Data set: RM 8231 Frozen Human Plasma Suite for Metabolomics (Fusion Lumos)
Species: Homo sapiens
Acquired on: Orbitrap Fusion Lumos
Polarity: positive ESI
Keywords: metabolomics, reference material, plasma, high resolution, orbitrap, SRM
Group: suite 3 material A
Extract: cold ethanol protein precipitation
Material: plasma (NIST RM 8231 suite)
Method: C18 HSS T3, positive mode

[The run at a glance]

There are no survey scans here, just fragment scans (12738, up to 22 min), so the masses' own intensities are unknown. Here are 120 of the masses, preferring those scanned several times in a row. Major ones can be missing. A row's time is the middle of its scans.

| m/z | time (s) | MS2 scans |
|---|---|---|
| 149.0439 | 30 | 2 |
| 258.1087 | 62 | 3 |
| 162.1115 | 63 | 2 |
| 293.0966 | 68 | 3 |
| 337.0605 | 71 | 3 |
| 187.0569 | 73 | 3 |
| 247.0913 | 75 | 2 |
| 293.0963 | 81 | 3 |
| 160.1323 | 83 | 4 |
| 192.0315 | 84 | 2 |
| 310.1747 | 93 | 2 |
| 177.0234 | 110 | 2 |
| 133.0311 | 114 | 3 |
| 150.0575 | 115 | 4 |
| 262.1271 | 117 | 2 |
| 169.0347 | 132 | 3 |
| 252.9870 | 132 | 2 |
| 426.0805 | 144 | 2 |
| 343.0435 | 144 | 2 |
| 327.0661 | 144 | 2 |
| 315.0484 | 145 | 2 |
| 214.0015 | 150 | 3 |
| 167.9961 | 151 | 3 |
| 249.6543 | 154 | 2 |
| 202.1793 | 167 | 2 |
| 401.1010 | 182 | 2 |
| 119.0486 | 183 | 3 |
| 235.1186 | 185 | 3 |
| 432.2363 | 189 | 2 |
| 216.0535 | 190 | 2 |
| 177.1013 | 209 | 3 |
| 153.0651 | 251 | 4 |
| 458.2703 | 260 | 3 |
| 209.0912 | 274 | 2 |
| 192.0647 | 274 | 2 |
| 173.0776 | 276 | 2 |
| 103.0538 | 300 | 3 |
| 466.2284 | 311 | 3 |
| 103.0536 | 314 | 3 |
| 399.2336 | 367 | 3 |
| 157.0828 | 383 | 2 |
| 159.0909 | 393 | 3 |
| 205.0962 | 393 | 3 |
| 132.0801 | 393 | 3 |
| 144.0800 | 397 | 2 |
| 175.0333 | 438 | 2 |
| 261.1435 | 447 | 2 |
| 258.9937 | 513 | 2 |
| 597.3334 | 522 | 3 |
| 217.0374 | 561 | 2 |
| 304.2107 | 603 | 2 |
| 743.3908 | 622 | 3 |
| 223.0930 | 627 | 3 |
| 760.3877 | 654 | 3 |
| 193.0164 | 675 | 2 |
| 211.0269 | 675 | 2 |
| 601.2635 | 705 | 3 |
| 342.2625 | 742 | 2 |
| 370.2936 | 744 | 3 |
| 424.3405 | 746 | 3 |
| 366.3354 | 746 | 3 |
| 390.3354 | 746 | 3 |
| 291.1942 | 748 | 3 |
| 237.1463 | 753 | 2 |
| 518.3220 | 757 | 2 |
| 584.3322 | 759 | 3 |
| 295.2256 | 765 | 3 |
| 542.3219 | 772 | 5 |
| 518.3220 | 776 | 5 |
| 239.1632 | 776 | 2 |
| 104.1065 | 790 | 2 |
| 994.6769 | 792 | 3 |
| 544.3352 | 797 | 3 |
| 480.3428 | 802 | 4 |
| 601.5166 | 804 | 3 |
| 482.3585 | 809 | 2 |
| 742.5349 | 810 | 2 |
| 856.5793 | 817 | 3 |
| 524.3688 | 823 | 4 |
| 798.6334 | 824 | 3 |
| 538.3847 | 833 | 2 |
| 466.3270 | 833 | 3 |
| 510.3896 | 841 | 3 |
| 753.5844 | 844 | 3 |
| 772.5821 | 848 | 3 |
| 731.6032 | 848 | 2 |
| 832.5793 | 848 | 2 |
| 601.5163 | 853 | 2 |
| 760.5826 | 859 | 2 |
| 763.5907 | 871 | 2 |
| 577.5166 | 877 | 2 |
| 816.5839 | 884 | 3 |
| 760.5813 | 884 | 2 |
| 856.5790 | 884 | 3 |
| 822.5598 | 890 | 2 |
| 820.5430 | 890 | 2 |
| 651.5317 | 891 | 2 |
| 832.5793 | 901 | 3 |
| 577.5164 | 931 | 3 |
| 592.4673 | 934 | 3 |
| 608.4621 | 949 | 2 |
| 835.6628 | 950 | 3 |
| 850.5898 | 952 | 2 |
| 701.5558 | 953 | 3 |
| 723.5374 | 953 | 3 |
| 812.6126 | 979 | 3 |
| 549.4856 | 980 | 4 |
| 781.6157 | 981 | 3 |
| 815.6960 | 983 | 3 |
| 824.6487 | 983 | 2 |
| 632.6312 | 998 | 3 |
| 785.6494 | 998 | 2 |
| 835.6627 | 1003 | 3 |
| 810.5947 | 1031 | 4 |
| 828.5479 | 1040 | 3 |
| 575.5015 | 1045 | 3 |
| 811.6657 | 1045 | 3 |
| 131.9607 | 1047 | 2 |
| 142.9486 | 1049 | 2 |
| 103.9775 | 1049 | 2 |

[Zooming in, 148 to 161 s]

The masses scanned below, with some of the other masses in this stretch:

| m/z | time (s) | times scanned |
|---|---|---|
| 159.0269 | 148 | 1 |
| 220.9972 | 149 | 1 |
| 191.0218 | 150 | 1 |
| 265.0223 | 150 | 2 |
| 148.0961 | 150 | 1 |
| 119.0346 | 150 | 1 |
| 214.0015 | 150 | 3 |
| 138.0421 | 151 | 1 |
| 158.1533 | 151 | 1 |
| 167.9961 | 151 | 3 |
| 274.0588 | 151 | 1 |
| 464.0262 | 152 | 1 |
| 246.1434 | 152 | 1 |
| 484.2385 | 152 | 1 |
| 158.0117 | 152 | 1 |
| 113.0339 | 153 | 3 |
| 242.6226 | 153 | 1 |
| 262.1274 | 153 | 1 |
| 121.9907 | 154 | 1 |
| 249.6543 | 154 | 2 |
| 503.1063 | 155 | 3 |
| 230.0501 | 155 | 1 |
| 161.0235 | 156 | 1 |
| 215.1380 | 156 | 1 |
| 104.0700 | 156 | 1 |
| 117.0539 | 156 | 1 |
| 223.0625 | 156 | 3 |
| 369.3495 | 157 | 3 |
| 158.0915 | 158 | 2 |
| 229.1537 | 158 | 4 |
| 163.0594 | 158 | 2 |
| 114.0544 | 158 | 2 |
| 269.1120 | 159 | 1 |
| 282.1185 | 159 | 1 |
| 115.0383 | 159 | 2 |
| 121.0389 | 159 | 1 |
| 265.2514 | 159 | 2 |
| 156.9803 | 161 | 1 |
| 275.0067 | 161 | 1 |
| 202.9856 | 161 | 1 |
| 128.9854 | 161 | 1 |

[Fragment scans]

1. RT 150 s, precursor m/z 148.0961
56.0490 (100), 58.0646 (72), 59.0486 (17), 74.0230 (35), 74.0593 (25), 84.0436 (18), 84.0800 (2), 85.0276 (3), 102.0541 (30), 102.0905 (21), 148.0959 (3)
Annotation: Ion formula C6H14NO3+; adduct and structure open. Estimated probability 1.00. Class: Carboxylic acids and derivatives.
Assigned peaks:
- 56.0490 C3H6N+
- 58.0646 C3H8N+
- 59.0486 C3H7O+
- 74.0230 C2H4NO2+
- 74.0593 C3H8NO+
- 84.0436 C4H6NO+
- 102.0541 C4H8NO2+
- 102.0905 C5H12NO+
- 148.0959 C6H14NO3+ (precursor)

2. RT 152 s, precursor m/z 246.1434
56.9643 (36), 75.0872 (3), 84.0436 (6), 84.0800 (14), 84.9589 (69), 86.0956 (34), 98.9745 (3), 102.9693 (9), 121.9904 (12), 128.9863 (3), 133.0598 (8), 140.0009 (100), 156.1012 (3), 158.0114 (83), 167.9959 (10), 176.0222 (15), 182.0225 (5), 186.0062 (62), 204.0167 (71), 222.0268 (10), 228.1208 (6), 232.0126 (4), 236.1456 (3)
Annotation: Small ions: 86.0956 C5H12N+, 84.0800 C5H10N+, 84.0436 C4H6NO+. Commonly read as 86.0956 (leucine or isoleucine immonium), though other structures fit.

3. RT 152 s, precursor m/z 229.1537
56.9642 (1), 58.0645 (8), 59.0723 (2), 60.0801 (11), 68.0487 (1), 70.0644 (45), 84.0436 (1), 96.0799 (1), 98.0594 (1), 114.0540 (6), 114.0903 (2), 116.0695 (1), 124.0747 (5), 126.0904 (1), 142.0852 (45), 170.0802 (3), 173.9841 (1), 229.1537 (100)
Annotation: Tentatively Tmap, CC(C(=O)N1CCCC1C(=O)[O-])[N+](C)(C)C (C11H21N2O3, [M]+). Estimated probability 0.70. Class: Carboxylic acids and derivatives.
Possible structures for C11H20N2O3 [M]+ (probability):
- Tmap, CC(C(=O)N1CCCC1C(=O)[O-])[N+](C)(C)C (0.70)
- none of these (0.30)
Assigned peaks:
- 58.0645 C3H8N+
- 60.0801 C3H10N+
- 70.0644 C4H8N+
- 114.0540 C5H8NO2+
- 114.0903 C6H12NO+
- 124.0747 C7H10NO+
- 142.0852 C7H12NO2+
- 170.0802 C8H12NO3+
- 229.1537 C11H21N2O3+ (precursor)

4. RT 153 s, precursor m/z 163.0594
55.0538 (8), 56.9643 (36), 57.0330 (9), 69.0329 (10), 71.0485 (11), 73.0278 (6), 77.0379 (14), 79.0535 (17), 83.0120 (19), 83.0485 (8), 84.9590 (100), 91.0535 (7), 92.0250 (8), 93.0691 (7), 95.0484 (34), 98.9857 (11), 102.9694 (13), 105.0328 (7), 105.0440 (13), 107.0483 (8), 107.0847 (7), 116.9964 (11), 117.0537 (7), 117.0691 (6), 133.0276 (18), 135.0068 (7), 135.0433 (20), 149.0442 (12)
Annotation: Ion formula probably C6H11O5+. Much of the strong signal is not assigned to this ion.

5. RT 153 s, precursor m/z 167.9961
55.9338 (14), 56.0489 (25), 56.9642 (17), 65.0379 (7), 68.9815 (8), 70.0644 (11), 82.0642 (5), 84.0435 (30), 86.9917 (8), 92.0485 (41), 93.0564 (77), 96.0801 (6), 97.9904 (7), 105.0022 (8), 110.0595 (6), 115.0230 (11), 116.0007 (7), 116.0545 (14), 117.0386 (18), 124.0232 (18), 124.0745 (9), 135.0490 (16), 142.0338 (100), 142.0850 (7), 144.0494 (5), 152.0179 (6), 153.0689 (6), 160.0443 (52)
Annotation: No confident match or formula.

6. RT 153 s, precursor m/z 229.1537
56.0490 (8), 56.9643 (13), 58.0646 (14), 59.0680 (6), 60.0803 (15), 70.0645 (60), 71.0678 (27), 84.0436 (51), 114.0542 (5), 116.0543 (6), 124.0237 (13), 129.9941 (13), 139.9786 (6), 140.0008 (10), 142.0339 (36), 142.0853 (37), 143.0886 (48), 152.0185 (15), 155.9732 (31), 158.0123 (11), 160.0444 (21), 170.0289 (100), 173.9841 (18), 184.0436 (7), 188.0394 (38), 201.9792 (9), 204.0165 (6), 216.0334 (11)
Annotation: Ion formula probably C11H21N2O3+. A better scan would help confirm this. Much of the strong signal is not assigned to this ion.

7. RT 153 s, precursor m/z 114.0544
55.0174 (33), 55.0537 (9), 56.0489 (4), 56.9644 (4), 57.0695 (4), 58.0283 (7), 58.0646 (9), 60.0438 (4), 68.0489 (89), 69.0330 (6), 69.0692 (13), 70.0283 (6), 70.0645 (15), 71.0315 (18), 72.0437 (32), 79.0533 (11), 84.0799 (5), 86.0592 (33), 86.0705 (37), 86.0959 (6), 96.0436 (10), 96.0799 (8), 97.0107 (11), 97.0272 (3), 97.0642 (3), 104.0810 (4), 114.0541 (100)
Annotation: Ion C5H8NO2+, likely [M+H]+ of C5H7NO2; structure open. Estimated probability 0.87.
Assigned peaks:
- 55.0174 C3H3O+
- 55.0537 C4H7+
- 56.0489 C3H6N+
- 58.0283 C2H4NO+
- 58.0646 C3H8N+
- 60.0438 C2H6NO+
- 68.0489 C4H6N+
- 69.0330 C4H5O+
- 70.0283 C3H4NO+
- 70.0645 C4H8N+
- 72.0437 C3H6NO+
- 86.0592 C4H8NO+
- 96.0436 C5H6NO+
- 114.0541 C5H8NO2+ (precursor)

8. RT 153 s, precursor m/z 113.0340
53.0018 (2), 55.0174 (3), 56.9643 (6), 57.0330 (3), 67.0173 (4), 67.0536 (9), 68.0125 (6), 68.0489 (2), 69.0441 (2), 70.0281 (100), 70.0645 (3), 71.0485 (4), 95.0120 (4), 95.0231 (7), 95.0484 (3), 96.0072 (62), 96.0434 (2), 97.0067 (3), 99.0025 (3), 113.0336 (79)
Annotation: Tentatively Uracil, O=c1cc[nH]c(=O)[nH]1 (C4H4N2O2, [M+H]+). Estimated probability 0.61.
Possible structures for C4H4N2O2 [M+H]+ (probability):
- Uracil, O=c1cc[nH]c(=O)[nH]1 (0.61)
- none of these (0.39)
Assigned peaks:
- 68.0125 C3H2NO+
- 70.0281 C3H4NO+
- 95.0231 C4H3N2O+
- 96.0072 C4H2NO2+
- 113.0336 C4H5N2O2+ (precursor)

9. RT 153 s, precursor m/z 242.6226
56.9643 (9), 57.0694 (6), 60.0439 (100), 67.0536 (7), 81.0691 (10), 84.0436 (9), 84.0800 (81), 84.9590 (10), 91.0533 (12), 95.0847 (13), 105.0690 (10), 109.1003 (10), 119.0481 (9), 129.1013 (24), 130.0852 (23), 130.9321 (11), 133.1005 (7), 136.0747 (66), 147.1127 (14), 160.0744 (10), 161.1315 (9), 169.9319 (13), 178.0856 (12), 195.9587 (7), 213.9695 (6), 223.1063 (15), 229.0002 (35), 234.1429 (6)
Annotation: Unassigned.

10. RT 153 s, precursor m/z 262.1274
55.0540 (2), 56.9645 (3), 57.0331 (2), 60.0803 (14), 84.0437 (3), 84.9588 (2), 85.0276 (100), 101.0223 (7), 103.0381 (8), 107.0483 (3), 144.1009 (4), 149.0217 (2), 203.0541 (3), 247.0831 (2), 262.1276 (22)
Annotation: [M+H]+ of CAR 4:1;O2, C11H19NO6; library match, given at the level the spectrum supports.
Assigned peaks:
- 57.0331 C3H5O+
- 60.0803 C3H10N+
- 85.0276 C4H5O2+
- 101.0223 C4H5O3+
- 103.0381 C4H7O3+
- 144.1009 C7H14NO2+
- 203.0541 C8H11O6+
- 262.1276 C11H20NO6+ (precursor)

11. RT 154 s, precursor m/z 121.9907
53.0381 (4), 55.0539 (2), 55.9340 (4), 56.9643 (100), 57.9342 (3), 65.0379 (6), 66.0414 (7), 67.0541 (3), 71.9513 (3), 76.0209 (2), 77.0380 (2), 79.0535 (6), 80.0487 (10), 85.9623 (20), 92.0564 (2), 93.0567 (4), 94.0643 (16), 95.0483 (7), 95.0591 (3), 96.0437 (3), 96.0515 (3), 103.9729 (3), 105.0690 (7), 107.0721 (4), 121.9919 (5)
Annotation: No annotation.

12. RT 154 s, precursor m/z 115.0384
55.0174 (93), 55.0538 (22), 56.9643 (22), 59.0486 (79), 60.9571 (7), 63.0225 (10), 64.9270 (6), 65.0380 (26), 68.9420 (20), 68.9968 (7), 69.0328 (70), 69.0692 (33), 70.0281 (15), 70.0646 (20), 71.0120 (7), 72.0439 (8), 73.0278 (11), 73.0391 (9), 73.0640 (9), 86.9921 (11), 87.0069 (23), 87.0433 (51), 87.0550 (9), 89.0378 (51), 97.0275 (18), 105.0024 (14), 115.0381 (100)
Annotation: Precursor loses CO to 87.0433, C2H4 to 87.0069, CH2O2 to 69.0328, C2H4O2 to 55.0174. Small ions: 97.0275 C5H5O2+, 87.0433 C4H7O2+, 87.0069 C3H3O3+, 73.0391 C2H5N2O+, 73.0278 C3H5O2+, 71.0120 C3H3O2+, 70.0281 C3H4NO+, 69.0328 C4H5O+, 65.0380 C5H5+, 63.0225 C5H3+, 59.0486 C3H7O+, 55.0538 C4H7+, 55.0174 C3H3O+.

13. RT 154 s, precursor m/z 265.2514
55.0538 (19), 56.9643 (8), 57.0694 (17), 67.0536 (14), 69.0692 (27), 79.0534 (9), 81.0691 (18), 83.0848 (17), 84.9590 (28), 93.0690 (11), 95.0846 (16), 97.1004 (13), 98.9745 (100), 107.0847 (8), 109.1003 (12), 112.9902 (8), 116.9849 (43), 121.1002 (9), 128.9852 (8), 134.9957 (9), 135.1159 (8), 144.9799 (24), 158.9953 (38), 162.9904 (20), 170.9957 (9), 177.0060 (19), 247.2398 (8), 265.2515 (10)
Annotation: Ion formula C18H33O+; adduct and structure open. Much of the strong signal is not assigned to this ion.

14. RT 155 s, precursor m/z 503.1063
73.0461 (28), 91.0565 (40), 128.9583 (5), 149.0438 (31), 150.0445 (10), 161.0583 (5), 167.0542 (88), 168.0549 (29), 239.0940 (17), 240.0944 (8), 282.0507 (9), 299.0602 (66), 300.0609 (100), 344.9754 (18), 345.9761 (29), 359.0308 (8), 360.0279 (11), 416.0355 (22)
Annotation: Reads as siloxane background ion. Estimated probability 0.95.

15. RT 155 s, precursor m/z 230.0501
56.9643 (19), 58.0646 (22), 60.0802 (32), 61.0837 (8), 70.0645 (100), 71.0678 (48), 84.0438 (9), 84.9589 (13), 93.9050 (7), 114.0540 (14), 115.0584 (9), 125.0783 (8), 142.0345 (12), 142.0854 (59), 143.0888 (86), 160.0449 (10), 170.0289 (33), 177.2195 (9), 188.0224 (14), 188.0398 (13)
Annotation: Precursor loses C2H2O to 188.0398, C2H4O2 to 170.0289.

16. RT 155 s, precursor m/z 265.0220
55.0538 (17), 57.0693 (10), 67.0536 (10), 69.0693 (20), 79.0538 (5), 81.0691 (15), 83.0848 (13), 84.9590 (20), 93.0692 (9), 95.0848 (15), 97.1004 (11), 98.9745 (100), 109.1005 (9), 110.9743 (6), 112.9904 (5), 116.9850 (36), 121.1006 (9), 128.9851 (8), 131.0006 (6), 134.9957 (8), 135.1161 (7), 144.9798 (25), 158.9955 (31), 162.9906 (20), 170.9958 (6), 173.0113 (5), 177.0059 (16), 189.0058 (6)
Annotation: Probably not a sample metabolite as such: calcium adduct ion, CaC7H13O8+. A better scan would help confirm this. Estimated probability 0.82.

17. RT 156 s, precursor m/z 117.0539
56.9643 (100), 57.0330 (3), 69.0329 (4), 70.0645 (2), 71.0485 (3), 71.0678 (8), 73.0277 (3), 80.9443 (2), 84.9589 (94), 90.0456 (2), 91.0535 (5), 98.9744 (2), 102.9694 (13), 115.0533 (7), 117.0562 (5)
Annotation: Ion formula probably C5H9O3+. This spectrum alone may not be enough to confirm it. Much of the strong signal is not assigned to this ion.

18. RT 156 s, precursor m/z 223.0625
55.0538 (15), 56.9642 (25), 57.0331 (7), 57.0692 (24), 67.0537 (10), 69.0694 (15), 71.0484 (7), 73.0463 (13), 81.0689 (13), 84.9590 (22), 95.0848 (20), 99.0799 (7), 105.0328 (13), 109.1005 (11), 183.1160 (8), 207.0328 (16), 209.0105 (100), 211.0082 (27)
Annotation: Small ions: 99.0799 C6H11O+, 95.0848 C7H11+, 81.0689 C6H9+, 71.0484 C4H7O+, 69.0694 C5H9+, 67.0537 C5H7+, 57.0692 C4H9+, 57.0331 C3H5O+, 55.0538 C4H7+.

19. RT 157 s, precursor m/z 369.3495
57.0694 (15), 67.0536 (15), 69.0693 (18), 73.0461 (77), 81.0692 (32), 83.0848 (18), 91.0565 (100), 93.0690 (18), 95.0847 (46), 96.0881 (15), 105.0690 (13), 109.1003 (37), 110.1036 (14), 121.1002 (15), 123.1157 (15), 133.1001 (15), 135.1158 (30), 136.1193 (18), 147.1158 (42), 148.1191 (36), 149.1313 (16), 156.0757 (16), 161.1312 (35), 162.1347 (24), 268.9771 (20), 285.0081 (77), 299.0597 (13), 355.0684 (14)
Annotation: Ion formula C27H45+; adduct and structure open. A better scan would help confirm this. Much of the strong signal is not assigned to this ion.

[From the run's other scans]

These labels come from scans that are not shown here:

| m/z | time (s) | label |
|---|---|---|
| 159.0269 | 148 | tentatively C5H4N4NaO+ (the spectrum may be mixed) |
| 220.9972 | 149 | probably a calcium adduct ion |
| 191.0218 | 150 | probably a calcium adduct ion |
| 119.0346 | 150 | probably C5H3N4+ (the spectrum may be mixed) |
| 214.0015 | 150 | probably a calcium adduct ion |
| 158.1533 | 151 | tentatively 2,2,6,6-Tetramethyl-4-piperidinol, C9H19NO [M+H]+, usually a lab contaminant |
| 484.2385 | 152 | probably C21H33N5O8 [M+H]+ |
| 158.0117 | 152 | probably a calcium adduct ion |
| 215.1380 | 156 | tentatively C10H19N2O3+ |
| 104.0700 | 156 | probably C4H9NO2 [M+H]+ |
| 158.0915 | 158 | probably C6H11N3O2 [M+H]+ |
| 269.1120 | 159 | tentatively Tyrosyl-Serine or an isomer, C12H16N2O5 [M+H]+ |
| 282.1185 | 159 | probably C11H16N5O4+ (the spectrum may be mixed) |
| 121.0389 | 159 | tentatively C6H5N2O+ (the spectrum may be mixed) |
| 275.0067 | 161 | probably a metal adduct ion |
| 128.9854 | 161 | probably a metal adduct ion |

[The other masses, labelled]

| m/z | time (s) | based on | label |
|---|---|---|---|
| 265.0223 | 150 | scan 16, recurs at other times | probably a calcium adduct ion (perhaps background, or a peak's tail) |
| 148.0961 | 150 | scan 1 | C6H14NO3+ |
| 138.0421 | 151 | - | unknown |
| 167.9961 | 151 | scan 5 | unknown |
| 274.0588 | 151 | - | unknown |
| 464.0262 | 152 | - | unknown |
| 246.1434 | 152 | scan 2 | unknown |
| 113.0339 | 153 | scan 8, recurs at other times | tentatively Uracil, C4H4N2O2 [M+H]+ (perhaps background, or a peak's tail) |
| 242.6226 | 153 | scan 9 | unknown |
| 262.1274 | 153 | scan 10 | putatively CAR 4:1;O2, C11H19NO6 [M+H]+ |
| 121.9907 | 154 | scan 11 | unknown |
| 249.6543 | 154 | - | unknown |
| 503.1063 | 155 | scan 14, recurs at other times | probably a siloxane background ion (perhaps background, or a peak's tail) |
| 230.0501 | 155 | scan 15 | unknown |
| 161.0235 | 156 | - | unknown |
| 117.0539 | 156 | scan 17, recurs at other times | tentatively C5H9O3+ (the spectrum may be mixed) (perhaps background, or a peak's tail) |
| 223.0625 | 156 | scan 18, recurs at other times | unknown (perhaps background, or a peak's tail) |
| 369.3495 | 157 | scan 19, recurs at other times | probably C27H45+ (the spectrum may be mixed) (perhaps background, or a peak's tail) |
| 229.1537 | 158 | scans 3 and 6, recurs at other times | tentatively Tmap, C11H21N2O3 [M]+ (perhaps background, or a peak's tail) |
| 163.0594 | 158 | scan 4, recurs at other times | tentatively C6H11O5+ (the spectrum may be mixed) (perhaps background, or a peak's tail) |
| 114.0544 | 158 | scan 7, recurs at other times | probably C5H7NO2 [M+H]+ (perhaps background, or a peak's tail) |
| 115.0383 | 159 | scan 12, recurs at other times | unknown (perhaps background, or a peak's tail) |
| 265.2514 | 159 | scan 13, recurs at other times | probably C18H33O+ (the spectrum may be mixed) (perhaps background, or a peak's tail) |
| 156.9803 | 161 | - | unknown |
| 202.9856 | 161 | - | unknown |